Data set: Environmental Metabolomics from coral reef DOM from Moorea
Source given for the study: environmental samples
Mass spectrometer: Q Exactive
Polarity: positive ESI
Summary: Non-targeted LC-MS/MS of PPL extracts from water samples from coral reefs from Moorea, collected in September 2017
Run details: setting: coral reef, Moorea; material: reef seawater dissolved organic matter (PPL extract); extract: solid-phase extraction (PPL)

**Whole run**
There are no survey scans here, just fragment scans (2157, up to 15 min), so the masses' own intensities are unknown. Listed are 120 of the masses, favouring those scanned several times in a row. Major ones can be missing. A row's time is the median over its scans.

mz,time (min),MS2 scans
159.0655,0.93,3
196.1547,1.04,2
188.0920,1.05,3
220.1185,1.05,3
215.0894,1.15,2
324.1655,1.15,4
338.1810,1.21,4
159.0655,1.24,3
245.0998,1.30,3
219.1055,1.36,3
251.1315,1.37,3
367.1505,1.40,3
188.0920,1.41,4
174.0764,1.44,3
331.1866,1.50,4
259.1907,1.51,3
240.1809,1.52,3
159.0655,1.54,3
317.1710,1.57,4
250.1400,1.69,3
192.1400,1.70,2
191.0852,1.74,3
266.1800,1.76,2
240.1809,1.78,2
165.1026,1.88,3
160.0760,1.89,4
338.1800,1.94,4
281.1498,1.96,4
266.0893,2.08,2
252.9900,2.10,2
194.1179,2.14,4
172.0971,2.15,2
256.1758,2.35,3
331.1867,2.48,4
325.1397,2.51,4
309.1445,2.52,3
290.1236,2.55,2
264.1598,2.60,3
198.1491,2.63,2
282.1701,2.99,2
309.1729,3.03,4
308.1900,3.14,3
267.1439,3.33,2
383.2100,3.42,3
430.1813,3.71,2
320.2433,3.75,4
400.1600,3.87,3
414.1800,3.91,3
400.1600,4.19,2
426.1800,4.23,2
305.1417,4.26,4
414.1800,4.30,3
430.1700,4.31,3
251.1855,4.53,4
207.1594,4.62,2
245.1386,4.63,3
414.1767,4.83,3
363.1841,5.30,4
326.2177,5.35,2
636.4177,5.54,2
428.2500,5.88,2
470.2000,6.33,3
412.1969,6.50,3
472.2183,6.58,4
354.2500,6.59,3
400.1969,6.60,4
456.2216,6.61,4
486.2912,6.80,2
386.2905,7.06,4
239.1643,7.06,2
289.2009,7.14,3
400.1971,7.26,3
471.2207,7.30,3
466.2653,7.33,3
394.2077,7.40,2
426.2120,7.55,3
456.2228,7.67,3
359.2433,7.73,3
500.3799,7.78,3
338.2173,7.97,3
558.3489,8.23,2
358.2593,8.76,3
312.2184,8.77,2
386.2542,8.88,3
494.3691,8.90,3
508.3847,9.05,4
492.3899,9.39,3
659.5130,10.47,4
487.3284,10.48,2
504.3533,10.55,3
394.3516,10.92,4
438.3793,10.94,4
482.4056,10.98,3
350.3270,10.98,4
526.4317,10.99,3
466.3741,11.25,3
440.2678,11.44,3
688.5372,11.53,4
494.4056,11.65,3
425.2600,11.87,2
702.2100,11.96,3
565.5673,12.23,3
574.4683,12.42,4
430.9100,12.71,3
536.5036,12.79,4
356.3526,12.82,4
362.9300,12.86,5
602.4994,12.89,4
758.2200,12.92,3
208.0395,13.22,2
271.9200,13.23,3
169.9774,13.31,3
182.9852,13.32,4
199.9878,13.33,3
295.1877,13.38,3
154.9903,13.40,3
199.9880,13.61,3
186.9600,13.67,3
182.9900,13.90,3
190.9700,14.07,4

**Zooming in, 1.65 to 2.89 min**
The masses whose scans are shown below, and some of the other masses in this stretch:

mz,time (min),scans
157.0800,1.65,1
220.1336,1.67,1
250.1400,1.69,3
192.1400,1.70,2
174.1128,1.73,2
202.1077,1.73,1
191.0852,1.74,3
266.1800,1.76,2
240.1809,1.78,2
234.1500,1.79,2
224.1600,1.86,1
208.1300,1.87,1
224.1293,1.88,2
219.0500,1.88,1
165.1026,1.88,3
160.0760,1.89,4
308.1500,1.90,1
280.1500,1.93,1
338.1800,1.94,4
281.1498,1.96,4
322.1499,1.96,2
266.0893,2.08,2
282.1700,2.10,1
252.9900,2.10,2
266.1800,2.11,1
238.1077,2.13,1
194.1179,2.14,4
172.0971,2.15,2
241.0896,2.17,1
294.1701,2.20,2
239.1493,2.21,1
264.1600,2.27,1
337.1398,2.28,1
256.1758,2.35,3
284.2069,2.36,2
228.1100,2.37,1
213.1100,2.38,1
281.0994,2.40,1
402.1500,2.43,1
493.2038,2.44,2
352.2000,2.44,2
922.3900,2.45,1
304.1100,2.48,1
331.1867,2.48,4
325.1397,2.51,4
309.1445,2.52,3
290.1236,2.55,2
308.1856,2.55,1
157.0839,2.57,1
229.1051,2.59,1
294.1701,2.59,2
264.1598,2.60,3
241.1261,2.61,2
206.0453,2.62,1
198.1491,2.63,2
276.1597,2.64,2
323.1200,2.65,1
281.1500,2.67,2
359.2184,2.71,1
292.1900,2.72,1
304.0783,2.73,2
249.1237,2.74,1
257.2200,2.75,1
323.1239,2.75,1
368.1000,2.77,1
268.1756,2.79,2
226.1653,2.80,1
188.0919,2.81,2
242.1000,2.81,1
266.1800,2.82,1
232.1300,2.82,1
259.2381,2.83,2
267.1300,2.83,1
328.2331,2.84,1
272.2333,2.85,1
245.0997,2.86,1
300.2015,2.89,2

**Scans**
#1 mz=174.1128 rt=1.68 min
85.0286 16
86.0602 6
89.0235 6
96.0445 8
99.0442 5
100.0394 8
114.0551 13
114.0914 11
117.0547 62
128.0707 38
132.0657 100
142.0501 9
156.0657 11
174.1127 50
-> Losses from the precursor: C3H6 to 132.0657, C2H6O to 128.0707, C2H4O2 to 114.0914. Ion C8H16NO3+, likely [M+H]+ of C8H15NO3; structure open.

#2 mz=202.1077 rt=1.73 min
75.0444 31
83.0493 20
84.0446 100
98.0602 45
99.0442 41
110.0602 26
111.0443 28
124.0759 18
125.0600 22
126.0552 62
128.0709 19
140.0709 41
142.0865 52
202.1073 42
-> Ion formula C9H16NO4+; adduct and structure open.

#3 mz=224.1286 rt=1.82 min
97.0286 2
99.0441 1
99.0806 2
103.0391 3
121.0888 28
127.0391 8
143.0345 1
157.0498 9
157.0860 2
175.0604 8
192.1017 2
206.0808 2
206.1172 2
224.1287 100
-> Best ion formula, uncertain: C12H18NO3+.

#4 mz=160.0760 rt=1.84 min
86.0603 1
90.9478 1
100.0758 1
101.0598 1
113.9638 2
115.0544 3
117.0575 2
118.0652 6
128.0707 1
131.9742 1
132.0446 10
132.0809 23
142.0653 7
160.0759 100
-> Ion formula C10H10NO+; adduct and structure open.

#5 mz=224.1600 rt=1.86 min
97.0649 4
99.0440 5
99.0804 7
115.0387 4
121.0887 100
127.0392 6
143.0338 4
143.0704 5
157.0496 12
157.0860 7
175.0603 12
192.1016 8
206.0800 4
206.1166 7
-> Not annotated.

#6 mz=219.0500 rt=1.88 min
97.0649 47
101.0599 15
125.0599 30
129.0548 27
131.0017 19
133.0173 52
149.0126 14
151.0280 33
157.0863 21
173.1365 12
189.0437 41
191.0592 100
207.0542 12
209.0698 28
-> Low-mass fragments fit 129.0548 C6H9O3+, 101.0599 C5H9O2+.

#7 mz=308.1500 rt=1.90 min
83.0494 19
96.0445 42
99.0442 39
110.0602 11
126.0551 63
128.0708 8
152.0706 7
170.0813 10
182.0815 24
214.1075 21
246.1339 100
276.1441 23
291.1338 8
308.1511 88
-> Best ion formula, uncertain: C16H22NO5+. This spectrum alone may not be enough to confirm it.

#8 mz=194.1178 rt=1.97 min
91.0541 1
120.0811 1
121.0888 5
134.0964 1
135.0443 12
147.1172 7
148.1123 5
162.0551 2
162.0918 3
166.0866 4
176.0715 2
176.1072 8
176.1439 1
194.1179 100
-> Ion formula C11H16NO2+; adduct and structure open.

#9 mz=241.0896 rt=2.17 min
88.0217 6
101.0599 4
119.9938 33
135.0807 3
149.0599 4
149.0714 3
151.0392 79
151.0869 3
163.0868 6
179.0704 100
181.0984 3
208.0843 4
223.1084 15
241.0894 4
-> Best ion formula, uncertain: C12H17O3S+.
Ranked candidates for C12H17O3S [M]+: COc1cc(C(=O)CC[S+](C)C)ccc1O (in silico) (0.14) | not listed (0.86)

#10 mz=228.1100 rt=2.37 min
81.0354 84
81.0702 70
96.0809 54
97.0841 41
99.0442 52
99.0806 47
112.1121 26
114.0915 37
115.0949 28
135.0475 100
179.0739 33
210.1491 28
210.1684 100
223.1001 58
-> Low-mass fragments fit 112.1121 C7H14N+, 99.0806 C6H11O+, 96.0809 C6H10N+, 81.0702 C6H9+.

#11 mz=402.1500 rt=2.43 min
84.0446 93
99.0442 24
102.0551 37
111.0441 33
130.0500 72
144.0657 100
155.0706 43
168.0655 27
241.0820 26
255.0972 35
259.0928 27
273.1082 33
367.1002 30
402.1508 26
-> Losses from the precursor: C5H7NO3 to 273.1082. Best ion formula, uncertain: C16H24N3O9+. This scan alone may not settle the call.

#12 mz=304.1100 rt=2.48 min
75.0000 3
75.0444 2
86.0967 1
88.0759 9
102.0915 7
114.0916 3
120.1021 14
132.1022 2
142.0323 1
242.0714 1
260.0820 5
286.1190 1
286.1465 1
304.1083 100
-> Low-mass fragments fit 120.1021 C5H14NO2+, 114.0916 C6H12NO+, 102.0915 C5H12NO+, 88.0759 C4H10NO+, 75.0444 C3H7O2+. Ranked ion formulas (unconfirmed): C17H19ClNO2+, score 0.34.

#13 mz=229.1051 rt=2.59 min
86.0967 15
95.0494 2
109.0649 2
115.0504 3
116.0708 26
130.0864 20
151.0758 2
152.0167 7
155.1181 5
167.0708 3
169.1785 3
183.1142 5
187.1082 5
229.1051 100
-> Low-mass fragments fit 155.1181 C8H15N2O+, 86.0967 C5H12N+. Often a marker: 86.0967 (leucine or isoleucine immonium); isomers are possible.

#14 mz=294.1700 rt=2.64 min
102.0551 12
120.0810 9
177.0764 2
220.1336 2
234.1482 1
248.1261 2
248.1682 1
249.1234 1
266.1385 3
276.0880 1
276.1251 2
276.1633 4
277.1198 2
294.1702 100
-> Losses from the precursor: C2H4 to 266.1385, C2H4O2 to 234.1482. Fragments: 266.1385 C14H20NO4+, 220.1336 C13H18NO2+, 120.0810 C8H10N+, 102.0551 C4H8NO2+. Best ion formula, uncertain: C16H24NO4+.

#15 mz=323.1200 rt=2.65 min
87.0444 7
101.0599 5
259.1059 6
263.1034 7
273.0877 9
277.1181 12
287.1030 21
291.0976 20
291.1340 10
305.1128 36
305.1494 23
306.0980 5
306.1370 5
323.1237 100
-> Low-mass fragments fit 101.0599 C5H9O2+, 87.0444 C4H7O2+.

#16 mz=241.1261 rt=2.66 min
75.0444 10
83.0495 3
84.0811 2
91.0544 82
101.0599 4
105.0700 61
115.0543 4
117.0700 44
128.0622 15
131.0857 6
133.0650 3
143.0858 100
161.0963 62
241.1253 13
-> Low-mass fragments fit 105.0700 C8H9+, 91.0544 C7H7+, 75.0444 C3H7O2+. Often a marker: 91.0544 (benzyl or tropylium); isomers are possible. Ranked ion formulas (unconfirmed): C13H21O2S+, score 0.79.

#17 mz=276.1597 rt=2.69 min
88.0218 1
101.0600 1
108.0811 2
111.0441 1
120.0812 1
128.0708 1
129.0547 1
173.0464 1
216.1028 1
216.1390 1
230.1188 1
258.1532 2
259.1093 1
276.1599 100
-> Losses from the precursor: C2H6O to 230.1188, C2H4O2 to 216.1390. Peaks explained: 216.1390 C14H18NO+, 120.0812 C8H10N+, 108.0811 C7H10N+, 101.0600 C5H9O2+. Ion formula C16H22NO3+; adduct and structure open.
Ranked candidates for C16H21NO3 [M+H]+: Annotine, CC12CC34C5CCCN3CC=CC4(O)C1CC5OC2=O (0.36) | O=C(O)CCCCC(=O)NC1CCCc2ccccc21 (0.05) | not listed (0.59)

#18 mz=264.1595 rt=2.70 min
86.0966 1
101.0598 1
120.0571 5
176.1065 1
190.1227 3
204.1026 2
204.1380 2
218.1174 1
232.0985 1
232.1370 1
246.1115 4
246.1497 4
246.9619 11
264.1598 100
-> Losses from the precursor: H2O to 246.1497, C2H6O to 218.1174, C2H4O2 to 204.1380. Peaks explained: 246.1497 C15H20NO2+, 204.1026 C12H14NO2+, 190.1227 C12H16NO+. Ion formula C15H22NO3+; adduct and structure open.

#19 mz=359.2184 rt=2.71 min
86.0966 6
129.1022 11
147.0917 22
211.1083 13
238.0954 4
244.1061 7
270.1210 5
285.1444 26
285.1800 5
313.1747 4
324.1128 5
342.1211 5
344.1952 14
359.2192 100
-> Low-mass fragments fit 147.0917 C9H11N2+, 129.1022 C6H13N2O+, 86.0966 C5H12N+. Often a marker: 86.0966 (leucine or isoleucine immonium); isomers are possible. Ranked ion formulas (unconfirmed): C17H31N2O6+, score 0.25.

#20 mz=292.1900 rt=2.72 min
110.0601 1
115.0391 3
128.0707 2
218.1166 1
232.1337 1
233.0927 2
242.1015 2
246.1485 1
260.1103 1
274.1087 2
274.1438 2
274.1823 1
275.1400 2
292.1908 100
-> Losses from the precursor: C2H6O to 246.1485. Peaks explained: 232.1337 C14H18NO2+, 128.0707 C6H10NO2+, 115.0391 C5H7O3+, 110.0601 C6H8NO+. Best ion formula, uncertain: C17H26NO3+.

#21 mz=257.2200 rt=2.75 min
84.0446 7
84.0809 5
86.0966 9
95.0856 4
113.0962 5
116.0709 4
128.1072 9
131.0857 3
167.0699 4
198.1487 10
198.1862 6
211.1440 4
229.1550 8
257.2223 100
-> Not annotated.

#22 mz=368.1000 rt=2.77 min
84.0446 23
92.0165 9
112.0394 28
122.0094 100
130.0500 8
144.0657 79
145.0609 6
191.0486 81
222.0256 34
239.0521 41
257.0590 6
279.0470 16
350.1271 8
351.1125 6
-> Low-mass fragments fit 145.0609 C5H9N2O3+, 144.0657 C6H10NO3+, 130.0500 C5H8NO3+, 112.0394 C5H6NO2+, 84.0446 C4H6NO+. Often a marker: 84.0446 (glutamate or glutamine fragment); isomers are possible.

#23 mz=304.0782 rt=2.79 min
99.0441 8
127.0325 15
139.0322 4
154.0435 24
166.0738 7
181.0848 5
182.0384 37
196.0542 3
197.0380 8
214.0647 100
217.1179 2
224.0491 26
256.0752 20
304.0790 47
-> Losses from the precursor: CH4S to 256.0752. Low-mass fragments fit 99.0441 C5H7O2+. Ranked ion formulas (unconfirmed): C11H18N3O3S2+, score 0.19.

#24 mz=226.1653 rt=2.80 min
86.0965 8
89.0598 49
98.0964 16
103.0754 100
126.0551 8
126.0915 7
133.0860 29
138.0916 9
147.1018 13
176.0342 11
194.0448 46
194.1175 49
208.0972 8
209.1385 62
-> Losses from the precursor: NH3 to 209.1385. Tentatively COCCOCCOCCOCCO or a related isomer (C9H20O5, [M+NH4]+).
Ranked candidates for C9H20O5 [M+NH4]+: COCCOCCOCCOCCO (0.41) | not listed (0.59)

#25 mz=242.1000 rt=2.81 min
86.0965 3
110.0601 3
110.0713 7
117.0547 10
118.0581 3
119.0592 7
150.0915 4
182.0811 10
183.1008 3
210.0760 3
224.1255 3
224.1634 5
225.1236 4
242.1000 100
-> Best ion formula, uncertain: C9H17NNaO5+. This scan alone may not settle the call.

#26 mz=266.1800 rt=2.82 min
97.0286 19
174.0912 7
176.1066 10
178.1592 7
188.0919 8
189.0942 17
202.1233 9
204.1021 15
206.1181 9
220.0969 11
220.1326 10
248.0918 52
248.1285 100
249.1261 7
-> No confident match or formula.

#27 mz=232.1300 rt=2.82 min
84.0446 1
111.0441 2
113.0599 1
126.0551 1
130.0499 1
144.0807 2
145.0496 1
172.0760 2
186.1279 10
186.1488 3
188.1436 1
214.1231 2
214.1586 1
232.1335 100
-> Low-mass fragments fit 130.0499 C5H8NO3+, 126.0551 C6H8NO2+, 113.0599 C6H9O2+, 111.0441 C6H7O2+, 84.0446 C4H6NO+.

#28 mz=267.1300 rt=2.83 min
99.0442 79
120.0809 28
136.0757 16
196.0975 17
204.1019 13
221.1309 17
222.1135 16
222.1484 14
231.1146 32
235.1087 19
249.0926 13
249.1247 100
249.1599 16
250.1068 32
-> Low-mass fragments fit 99.0442 C5H7O2+.

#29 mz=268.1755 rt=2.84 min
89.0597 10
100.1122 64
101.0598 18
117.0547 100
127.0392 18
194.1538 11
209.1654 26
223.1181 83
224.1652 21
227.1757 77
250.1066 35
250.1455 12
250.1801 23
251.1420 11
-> Losses from the precursor: C2H7N to 223.1181. Best ion formula, uncertain: C11H26NO6+.

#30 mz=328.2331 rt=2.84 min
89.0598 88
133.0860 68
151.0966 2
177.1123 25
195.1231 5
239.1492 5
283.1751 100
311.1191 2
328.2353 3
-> Losses from the precursor: C2H7N to 283.1751. Peaks explained: 283.1751 C12H27O7+, 89.0598 C4H9O2+. [M+NH4]+ of C14H30O7; best candidate, uncertain: CCOCCOCCOCCOCCOCCOCCO. Likely class: Organooxygen compounds.
Ranked candidates for C14H30O7 [M+NH4]+: CCOCCOCCOCCOCCOCCOCCO (0.63) | not listed (0.37)

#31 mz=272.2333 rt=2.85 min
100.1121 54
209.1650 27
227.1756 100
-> Losses from the precursor: C2H7N to 227.1756. Low-mass fragments fit 100.1121 C6H14N+. Ranked ion formulas (unconfirmed): C14H30N3O2+, score 0.86. The first would be C14H29N3O2 as [M+H]+.

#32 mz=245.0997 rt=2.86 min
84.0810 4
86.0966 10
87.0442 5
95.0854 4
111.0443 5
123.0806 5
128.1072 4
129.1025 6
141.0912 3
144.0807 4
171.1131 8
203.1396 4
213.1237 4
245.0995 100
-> Low-mass fragments fit 171.1131 C8H15N2O2+, 129.1025 C6H13N2O+, 87.0442 C4H7O2+, 86.0966 C5H12N+, 84.0810 C5H10N+. Often a marker: 86.0966 (leucine or isoleucine immonium), 84.0810 (lysine or pipecolate immonium); isomers are possible.

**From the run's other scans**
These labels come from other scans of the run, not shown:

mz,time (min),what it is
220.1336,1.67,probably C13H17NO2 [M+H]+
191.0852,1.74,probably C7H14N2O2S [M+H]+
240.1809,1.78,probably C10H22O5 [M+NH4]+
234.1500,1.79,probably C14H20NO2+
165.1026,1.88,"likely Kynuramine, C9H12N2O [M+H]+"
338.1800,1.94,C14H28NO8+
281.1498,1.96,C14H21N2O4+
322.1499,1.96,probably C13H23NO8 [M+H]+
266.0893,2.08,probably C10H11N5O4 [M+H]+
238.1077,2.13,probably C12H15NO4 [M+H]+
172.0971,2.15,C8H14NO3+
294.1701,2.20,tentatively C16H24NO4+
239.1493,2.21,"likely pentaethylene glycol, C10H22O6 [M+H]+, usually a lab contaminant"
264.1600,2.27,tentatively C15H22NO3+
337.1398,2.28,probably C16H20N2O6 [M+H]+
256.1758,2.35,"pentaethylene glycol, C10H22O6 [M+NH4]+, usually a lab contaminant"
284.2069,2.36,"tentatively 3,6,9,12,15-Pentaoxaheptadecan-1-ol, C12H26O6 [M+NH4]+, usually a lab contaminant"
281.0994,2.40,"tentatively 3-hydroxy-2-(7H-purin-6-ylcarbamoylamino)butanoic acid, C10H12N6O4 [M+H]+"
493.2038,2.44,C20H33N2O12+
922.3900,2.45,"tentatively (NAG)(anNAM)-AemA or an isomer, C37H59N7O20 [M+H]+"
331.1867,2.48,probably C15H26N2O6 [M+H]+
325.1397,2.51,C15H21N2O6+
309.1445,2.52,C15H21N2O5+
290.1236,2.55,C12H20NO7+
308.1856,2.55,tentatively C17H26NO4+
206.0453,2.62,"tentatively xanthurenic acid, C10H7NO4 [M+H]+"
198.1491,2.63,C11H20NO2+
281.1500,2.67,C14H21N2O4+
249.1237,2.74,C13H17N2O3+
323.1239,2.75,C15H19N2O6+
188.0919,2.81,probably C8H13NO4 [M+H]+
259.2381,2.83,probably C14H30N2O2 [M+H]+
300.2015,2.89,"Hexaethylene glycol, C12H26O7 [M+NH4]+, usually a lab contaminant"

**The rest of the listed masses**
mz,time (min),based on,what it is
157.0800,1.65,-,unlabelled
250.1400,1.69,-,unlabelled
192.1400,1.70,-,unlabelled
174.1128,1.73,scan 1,probably C8H15NO3 [M+H]+
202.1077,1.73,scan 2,C9H16NO4+
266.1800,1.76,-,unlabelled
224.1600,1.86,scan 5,unlabelled
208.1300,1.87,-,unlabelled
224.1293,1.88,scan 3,tentatively C12H18NO3+
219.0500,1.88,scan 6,unlabelled
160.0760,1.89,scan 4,C10H10NO+
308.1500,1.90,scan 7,tentatively C16H22NO5+
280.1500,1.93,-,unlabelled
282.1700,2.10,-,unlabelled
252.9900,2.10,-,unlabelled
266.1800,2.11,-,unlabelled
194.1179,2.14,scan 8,C11H16NO2+
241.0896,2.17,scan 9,tentatively C12H17O3S+
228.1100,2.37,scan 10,unlabelled
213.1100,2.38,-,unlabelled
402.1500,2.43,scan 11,tentatively C16H24N3O9+
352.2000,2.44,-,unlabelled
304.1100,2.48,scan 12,unlabelled
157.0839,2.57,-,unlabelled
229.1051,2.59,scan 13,unlabelled
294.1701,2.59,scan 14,tentatively C16H24NO4+
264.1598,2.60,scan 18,C15H22NO3+
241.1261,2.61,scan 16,unlabelled
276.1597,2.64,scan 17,C16H22NO3+
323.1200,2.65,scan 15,unlabelled
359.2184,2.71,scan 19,unlabelled
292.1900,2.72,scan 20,tentatively C17H26NO3+
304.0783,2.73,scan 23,unlabelled
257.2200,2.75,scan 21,unlabelled
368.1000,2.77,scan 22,unlabelled
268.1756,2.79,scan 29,"tentatively C11H26NO6+, in a PEG-type series, so probably a contaminant"
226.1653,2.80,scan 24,"tentatively COCCOCCOCCOCCO or an isomer, C9H20O5 [M+NH4]+, usually a lab contaminant"
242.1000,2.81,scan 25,tentatively C9H17NNaO5+
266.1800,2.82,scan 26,unlabelled
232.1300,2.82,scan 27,unlabelled
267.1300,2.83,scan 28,unlabelled
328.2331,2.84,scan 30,"tentatively CCOCCOCCOCCOCCOCCOCCO, C14H30O7 [M+NH4]+, usually a lab contaminant"
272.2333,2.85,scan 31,unlabelled
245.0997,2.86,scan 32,unlabelled